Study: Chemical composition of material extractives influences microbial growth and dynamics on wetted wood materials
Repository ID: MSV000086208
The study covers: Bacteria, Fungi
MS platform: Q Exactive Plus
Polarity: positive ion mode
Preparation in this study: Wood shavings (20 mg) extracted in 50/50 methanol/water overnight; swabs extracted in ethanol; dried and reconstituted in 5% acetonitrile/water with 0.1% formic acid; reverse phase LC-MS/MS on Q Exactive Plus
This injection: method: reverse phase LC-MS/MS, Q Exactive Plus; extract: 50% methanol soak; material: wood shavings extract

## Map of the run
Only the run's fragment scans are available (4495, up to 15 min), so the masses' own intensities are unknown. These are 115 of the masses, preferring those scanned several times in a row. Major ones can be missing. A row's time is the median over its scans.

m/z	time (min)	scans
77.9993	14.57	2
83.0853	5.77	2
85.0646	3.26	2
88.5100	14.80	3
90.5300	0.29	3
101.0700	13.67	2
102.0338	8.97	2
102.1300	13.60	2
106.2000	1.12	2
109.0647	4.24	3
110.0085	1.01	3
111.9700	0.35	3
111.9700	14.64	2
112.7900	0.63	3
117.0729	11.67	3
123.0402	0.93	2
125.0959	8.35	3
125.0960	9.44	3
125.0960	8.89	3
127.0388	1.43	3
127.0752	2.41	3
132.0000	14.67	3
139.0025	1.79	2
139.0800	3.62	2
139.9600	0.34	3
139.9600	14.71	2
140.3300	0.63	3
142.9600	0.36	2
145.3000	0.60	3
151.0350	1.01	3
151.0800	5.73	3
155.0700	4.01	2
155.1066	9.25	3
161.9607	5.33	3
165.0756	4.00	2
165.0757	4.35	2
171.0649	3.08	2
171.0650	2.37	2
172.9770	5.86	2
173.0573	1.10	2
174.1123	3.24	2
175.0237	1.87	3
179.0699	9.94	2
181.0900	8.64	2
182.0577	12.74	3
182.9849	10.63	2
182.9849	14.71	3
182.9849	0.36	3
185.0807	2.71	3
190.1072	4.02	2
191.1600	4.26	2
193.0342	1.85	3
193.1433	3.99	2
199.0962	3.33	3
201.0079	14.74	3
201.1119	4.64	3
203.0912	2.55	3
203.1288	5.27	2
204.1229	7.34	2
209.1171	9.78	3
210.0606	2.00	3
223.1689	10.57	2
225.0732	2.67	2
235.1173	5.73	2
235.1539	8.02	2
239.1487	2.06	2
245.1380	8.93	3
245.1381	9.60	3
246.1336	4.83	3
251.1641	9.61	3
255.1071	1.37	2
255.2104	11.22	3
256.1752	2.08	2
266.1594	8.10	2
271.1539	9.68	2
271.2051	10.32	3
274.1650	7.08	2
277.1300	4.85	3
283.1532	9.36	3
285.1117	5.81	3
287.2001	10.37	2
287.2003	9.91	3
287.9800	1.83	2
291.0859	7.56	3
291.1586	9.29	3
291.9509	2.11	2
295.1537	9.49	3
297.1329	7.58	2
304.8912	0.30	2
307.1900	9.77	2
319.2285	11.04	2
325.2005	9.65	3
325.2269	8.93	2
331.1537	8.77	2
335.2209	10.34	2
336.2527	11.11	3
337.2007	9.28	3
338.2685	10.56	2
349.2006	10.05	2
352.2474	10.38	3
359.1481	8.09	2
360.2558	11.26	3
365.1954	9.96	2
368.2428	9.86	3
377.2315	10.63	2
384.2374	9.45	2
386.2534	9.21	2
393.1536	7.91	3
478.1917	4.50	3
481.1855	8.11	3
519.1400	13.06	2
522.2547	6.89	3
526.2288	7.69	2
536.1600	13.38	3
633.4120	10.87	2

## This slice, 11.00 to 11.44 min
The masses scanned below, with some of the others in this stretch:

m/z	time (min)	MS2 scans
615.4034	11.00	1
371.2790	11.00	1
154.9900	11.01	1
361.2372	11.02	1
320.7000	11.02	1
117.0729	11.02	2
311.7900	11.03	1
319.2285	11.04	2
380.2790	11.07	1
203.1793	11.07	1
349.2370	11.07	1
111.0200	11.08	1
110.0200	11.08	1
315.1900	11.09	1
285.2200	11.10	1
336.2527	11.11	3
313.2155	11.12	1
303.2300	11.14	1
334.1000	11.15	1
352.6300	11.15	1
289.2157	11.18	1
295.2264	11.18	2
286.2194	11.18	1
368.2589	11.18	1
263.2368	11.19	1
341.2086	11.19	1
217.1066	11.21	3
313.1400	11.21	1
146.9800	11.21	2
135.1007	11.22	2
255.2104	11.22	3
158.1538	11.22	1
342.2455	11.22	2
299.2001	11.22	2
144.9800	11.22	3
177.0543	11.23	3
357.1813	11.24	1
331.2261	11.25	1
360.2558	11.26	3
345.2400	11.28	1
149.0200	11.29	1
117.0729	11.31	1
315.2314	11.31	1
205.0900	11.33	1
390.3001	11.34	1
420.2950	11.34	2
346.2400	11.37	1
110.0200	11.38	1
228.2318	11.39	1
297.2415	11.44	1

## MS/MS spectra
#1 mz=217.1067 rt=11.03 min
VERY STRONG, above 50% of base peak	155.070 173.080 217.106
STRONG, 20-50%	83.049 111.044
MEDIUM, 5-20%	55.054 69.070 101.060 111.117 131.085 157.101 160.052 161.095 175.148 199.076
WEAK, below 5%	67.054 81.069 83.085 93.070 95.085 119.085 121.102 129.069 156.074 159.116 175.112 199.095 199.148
Ion formula C10H17O5+; adduct and structure open. Confidence 0.93.
Assigned peaks: 217.106 C10H17O5+ precursor | 173.080 C8H13O4+ (loss of C2H4O) | 155.070 C8H11O3+ (loss of C2H6O2) | 111.117 C8H15+ (loss of C2H2O5) | 111.044 C6H7O2+ (loss of C4H10O3) | 101.060 C5H9O2+ (loss of C5H8O3) | 95.085 C7H11+ (loss of C3H6O5) | 93.070 C7H9+ (loss of C3H8O5) | 83.085 C6H11+ (loss of C4H6O5) | 83.049 C5H7O+ (loss of C5H10O4) | 69.070 C5H9+ (loss of C5H8O5) | 67.054 C5H7+ (loss of C5H10O5) | 55.054 C4H7+ (loss of C6H10O5)

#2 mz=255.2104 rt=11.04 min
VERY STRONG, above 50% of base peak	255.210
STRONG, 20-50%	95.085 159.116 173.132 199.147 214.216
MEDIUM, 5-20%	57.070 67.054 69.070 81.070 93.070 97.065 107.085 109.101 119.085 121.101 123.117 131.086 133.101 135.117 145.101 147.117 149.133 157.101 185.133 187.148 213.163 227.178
Ion formula C19H27+; adduct and structure open. Confidence 1.00.
Assigned peaks: 255.210 C19H27+ precursor | 213.163 C16H21+ (loss of C3H6) | 199.147 C15H19+ (loss of C4H8) | 187.148 C14H19+ (loss of C5H8) | 185.133 C14H17+ (loss of C5H10) | 173.132 C13H17+ (loss of C6H10) | 159.116 C12H15+ (loss of C7H12) | 157.101 C12H13+ (loss of C7H14) | 149.133 C11H17+ (loss of C8H10) | 147.117 C11H15+ (loss of C8H12) | 145.101 C11H13+ (loss of C8H14) | 135.117 C10H15+ (loss of C9H12) | 133.101 C10H13+ (loss of C9H14) | 131.086 C10H11+ (loss of C9H16) | 123.117 C9H15+ (loss of C10H12) | 121.101 C9H13+ (loss of C10H14) | 119.085 C9H11+ (loss of C10H16) | 109.101 C8H13+ (loss of C11H14) | 107.085 C8H11+ (loss of C11H16) | 95.085 C7H11+ (loss of C12H16) | 93.070 C7H9+ (loss of C12H18) | 81.070 C6H9+ (loss of C13H18) | 69.070 C5H9+ (loss of C14H18) | 67.054 C5H7+ (loss of C14H20) | 57.070 C4H9+ (loss of C15H18)

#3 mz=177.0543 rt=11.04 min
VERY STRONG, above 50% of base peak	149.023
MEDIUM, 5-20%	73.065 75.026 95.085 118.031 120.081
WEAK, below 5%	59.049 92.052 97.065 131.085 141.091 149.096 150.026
Losses from the precursor: C2H4 to 149.023. Formula candidates: C10H9O3+ 0.63. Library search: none.

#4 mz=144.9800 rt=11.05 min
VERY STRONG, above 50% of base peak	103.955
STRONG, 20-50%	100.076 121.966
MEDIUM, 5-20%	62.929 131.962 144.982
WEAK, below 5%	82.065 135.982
Reads as inorganic or metal-containing ion. Confidence 0.80.

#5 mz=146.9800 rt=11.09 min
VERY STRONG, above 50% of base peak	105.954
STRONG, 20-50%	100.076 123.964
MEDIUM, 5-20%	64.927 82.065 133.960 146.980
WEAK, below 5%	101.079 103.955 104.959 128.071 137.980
Reads as inorganic or metal-containing ion. This scan alone may not settle the call. Confidence 0.78.

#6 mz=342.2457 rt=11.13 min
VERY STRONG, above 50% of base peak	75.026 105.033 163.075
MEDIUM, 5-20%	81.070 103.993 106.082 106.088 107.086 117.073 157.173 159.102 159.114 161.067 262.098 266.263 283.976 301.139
Fragments with one fitting formula: 107.086 C8H11+, 81.070 C6H9+. Formula candidates: C19H36NO2S+ 0.48. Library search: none.

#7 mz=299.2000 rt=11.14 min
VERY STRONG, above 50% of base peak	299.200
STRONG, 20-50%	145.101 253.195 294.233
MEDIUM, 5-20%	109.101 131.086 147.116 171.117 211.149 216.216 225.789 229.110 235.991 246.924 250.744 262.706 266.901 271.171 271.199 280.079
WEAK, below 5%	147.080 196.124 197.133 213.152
Ion formula C20H27O2+; adduct and structure open. Confidence 0.98.
Assigned peaks: 299.200 C20H27O2+ precursor | 253.195 C19H25+ (loss of CH2O2) | 211.149 C16H19+ (loss of C4H8O2) | 197.133 C15H17+ (loss of C5H10O2) | 196.124 C15H16+• | 171.117 C13H15+ (loss of C7H12O2) | 147.116 C11H15+ (loss of C9H12O2) | 147.080 C10H11O+ (loss of C10H16O) | 145.101 C11H13+ (loss of C9H14O2) | 131.086 C10H11+ (loss of C10H16O2) | 109.101 C8H13+ (loss of C12H14O2)

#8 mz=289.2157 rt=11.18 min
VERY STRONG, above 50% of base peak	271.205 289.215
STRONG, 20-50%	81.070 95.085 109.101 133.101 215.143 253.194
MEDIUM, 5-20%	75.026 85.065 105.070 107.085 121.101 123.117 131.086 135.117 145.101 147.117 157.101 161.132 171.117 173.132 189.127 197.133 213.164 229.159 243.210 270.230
Ion formula C19H29O2+; adduct and structure open. Confidence 1.00.
Assigned peaks: 289.215 C19H29O2+ precursor | 271.205 C19H27O+ (loss of H2O) | 243.210 C18H27+ (loss of CH2O2) | 229.159 C16H21O+ (loss of C3H8O) | 215.143 C15H19O+ (loss of C4H10O) | 213.164 C16H21+ (loss of C3H8O2) | 189.127 C13H17O+ (loss of C6H12O) | 173.132 C13H17+ (loss of C6H12O2) | 171.117 C13H15+ (loss of C6H14O2) | 161.132 C12H17+ (loss of C7H12O2) | 157.101 C12H13+ (loss of C7H16O2) | 147.117 C11H15+ (loss of C8H14O2) | 145.101 C11H13+ (loss of C8H16O2) | 135.117 C10H15+ (loss of C9H14O2) | 133.101 C10H13+ (loss of C9H16O2) | 131.086 C10H11+ (loss of C9H18O2) | 123.117 C9H15+ (loss of C10H14O2) | 121.101 C9H13+ (loss of C10H16O2) | 109.101 C8H13+ (loss of C11H16O2) | 107.085 C8H11+ (loss of C11H18O2) | 105.070 C8H9+ (loss of C11H20O2) | 95.085 C7H11+ (loss of C12H18O2) | 85.065 C5H9O+ | 81.070 C6H9+

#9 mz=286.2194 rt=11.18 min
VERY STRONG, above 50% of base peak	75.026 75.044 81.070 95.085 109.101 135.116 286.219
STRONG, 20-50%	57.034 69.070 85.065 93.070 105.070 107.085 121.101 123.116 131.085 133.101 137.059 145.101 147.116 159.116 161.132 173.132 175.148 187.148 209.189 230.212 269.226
Fragments with one fitting formula: 123.116 C9H15+, 109.101 C8H13+, 95.085 C7H11+, 85.065 C5H9O+, 81.070 C6H9+, 75.044 C3H7O2+, 69.070 C5H9+, 57.034 C3H5O+. Formula candidates: C16H32NOS+ 0.31. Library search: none.

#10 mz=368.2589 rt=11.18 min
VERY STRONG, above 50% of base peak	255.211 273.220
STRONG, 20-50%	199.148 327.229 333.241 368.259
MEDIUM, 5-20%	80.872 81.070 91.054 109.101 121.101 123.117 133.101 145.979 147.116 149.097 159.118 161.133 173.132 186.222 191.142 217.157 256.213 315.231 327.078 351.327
Fragments with one fitting formula: 173.132 C13H17+, 161.133 C12H17+, 147.116 C11H15+, 133.101 C10H13+, 123.117 C9H15+, 121.101 C9H13+, 109.101 C8H13+, 91.054 C7H7+, 81.070 C6H9+. Formula: undetermined. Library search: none.

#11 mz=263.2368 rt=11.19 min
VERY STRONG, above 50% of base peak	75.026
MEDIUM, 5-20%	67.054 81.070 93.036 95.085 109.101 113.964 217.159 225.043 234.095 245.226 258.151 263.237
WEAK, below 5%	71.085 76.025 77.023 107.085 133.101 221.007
Tentative composition C18H31O+. This ion alone may not settle the call. Much of the strong signal is not assigned to this ion.

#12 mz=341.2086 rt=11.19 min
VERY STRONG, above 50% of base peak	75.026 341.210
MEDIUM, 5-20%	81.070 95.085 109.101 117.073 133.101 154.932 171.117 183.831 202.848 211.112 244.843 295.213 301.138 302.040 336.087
Ion formula C20H30NaO3+; adduct and structure open. This ion alone may not settle the call. Much of the strong signal is not assigned to this ion.

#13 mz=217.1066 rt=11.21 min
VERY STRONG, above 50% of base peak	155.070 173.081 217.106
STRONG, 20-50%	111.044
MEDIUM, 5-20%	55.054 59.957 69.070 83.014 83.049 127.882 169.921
[M+H]+ of C10H16O5; best candidate, uncertain: Lactone G (AA-DEG), O=C1CCCCC(=O)OCCOCCO1. Confidence 0.66.
Assigned peaks: 217.106 C10H17O5+ precursor | 173.081 C8H13O4+ (loss of C2H4O) | 155.070 C8H11O3+ (loss of C2H6O2) | 111.044 C6H7O2+ (loss of C4H10O3) | 83.049 C5H7O+ (loss of C5H10O4) | 69.070 C5H9+ (loss of C5H8O5) | 55.054 C4H7+ (loss of C6H10O5)
Chance of each structure: Lactone G (AA-DEG), O=C1CCCCC(=O)OCCOCCO1 as [M+H]+: 66% | bis(2-hydroxyethyl) hexanedioate, O=C(CCCCC(=O)OCCO)OCCO as [M+H-H2O]+: 7% | 6-[2-(2-hydroxyethoxy)ethoxy]-6-oxohexanoic acid, O=C(O)CCCCC(=O)OCCOCCO as [M+H-H2O]+: 6% | not listed: 21%

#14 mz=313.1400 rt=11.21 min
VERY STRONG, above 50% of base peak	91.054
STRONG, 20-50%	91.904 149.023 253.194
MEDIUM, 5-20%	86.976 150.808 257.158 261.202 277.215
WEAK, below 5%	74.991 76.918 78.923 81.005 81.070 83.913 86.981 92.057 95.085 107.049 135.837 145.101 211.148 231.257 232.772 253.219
Tentative composition C17H22NaO4+. Confidence 0.58.
Assigned peaks: 149.023 C8H5O3+ (loss of C9H17NaO) | 107.049 C7H7O+ | 91.054 C7H7+

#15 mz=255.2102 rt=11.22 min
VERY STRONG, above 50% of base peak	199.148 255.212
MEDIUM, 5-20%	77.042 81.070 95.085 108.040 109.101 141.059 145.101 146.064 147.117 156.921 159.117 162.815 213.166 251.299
Tentative composition C19H27+. Confidence 0.81.
Assigned peaks: 255.212 C19H27+ precursor | 199.148 C15H19+ (loss of C4H8) | 159.117 C12H15+ (loss of C7H12) | 147.117 C11H15+ (loss of C8H12) | 145.101 C11H13+ (loss of C8H14) | 109.101 C8H13+ (loss of C11H14) | 95.085 C7H11+ (loss of C12H16) | 81.070 C6H9+ (loss of C13H18)

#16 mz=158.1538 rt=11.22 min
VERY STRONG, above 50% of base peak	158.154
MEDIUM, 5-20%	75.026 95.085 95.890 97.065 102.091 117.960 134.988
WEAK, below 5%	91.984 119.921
Likely formula C9H19NO ([M+H]+, ion C9H20NO+).

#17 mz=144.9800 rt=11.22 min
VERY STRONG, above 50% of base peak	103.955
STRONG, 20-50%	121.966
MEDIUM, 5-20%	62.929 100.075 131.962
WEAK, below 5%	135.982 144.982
Reads as inorganic or metal-containing ion. Confidence 0.80.

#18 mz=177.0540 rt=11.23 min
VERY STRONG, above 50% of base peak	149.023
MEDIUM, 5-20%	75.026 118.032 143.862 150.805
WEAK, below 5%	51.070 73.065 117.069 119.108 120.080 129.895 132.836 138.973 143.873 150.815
[M+H-H2O]+ of C10H10O4; best candidate, uncertain: Monoethyl phthalate, CCOC(=O)c1ccccc1C(=O)O. Confidence 0.59.
Assigned peaks: 149.023 C8H5O3+ (loss of C2H4)
Chance of each structure for C10H10O4 [M+H-H2O]+: Monoethyl phthalate, CCOC(=O)c1ccccc1C(=O)O: 59% | not listed: 41%

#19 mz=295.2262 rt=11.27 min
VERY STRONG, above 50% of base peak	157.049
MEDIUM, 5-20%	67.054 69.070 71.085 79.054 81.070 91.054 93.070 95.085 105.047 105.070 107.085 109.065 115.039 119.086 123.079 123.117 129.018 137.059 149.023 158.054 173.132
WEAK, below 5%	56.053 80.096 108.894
Ion formula C18H31O3+; adduct and structure open. Much of the strong signal is not assigned to this ion.

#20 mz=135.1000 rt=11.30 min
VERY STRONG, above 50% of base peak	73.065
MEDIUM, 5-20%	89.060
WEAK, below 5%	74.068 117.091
Likely formula C6H14O3 ([M+H]+, ion C6H15O3+). Confidence 0.85. Class: Organooxygen compounds.
Assigned peaks: 89.060 C4H9O2+ (loss of C2H6O) | 73.065 C4H9O+ (loss of C2H6O2)
Chance of each structure for C6H14O3 [M+H]+: 2-(2-Ethoxyethoxy)ethanol, CCOCCOCCO: 22% | not listed: 78%

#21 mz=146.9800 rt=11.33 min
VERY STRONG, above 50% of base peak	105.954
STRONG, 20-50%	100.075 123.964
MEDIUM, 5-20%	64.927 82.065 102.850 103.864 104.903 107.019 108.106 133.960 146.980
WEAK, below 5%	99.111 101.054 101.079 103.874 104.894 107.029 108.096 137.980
Reads as inorganic or metal-containing ion. Confidence 0.80.

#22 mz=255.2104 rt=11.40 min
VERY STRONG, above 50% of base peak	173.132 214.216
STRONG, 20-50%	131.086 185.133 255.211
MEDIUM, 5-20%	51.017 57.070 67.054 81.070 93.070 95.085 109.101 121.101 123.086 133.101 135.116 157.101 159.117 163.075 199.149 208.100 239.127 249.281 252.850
Tentative composition C19H27+. Confidence 0.89.
Assigned peaks: 255.211 C19H27+ precursor | 199.149 C15H19+ (loss of C4H8) | 185.133 C14H17+ (loss of C5H10) | 173.132 C13H17+ (loss of C6H10) | 159.117 C12H15+ (loss of C7H12) | 157.101 C12H13+ (loss of C7H14) | 135.116 C10H15+ (loss of C9H12) | 133.101 C10H13+ (loss of C9H14) | 131.086 C10H11+ (loss of C9H16) | 121.101 C9H13+ (loss of C10H14) | 109.101 C8H13+ (loss of C11H14) | 95.085 C7H11+ (loss of C12H16) | 93.070 C7H9+ (loss of C12H18) | 81.070 C6H9+ (loss of C13H18) | 67.054 C5H7+ (loss of C14H20) | 57.070 C4H9+ (loss of C15H18)

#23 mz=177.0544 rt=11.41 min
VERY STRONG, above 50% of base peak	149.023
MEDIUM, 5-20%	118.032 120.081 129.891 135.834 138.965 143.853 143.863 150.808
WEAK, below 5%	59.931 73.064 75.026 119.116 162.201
[M+H-H2O]+ of C10H10O4; best candidate, uncertain: Monoethyl phthalate, CCOC(=O)c1ccccc1C(=O)O. Confidence 0.59.
Assigned peaks: 149.023 C8H5O3+ (loss of C2H4)
Chance of each structure for C10H10O4 [M+H-H2O]+: Monoethyl phthalate, CCOC(=O)c1ccccc1C(=O)O: 59% | not listed: 41%

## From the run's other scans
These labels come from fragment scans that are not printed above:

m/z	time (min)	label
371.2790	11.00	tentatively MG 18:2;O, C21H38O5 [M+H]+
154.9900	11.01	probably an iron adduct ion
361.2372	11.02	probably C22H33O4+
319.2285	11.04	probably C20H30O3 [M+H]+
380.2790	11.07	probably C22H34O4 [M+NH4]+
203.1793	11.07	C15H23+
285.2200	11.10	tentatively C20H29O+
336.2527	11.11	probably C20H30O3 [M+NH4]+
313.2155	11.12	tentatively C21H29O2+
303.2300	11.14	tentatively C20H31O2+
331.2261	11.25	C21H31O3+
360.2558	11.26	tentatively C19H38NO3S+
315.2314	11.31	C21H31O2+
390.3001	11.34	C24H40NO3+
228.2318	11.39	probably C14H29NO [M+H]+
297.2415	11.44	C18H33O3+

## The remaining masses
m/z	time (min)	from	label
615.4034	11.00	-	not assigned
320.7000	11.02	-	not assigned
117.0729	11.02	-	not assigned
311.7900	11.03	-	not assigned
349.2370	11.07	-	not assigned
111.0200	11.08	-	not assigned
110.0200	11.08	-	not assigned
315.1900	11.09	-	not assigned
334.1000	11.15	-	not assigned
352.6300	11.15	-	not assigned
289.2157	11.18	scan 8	C19H29O2+
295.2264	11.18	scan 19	probably C18H31O3+ (the spectrum may be mixed)
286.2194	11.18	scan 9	not assigned
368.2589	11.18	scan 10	not assigned
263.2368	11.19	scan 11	tentatively C18H31O+ (the spectrum may be mixed)
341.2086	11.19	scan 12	probably C20H30NaO3+ (the spectrum may be mixed)
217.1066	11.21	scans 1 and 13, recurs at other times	tentatively Lactone G (AA-DEG), C10H16O5 [M+H]+, usually a lab contaminant (perhaps background, or a peak's tail)
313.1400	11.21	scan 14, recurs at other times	tentatively C17H22NaO4+ (perhaps background, or a peak's tail)
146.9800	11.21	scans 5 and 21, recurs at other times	probably an inorganic or metal-containing ion (perhaps background, or a peak's tail)
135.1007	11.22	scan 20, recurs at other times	probably C6H14O3 [M+H]+ (perhaps background, or a peak's tail)
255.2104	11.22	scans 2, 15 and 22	C19H27+
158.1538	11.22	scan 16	probably C9H19NO [M+H]+
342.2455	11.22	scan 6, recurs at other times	not assigned (perhaps background, or a peak's tail)
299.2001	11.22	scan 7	C20H27O2+
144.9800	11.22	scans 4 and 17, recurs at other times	probably an inorganic or metal-containing ion (perhaps background, or a peak's tail)
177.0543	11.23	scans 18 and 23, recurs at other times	tentatively Monoethyl phthalate, C10H10O4 [M+H-H2O]+, usually a lab contaminant (perhaps background, or a peak's tail)
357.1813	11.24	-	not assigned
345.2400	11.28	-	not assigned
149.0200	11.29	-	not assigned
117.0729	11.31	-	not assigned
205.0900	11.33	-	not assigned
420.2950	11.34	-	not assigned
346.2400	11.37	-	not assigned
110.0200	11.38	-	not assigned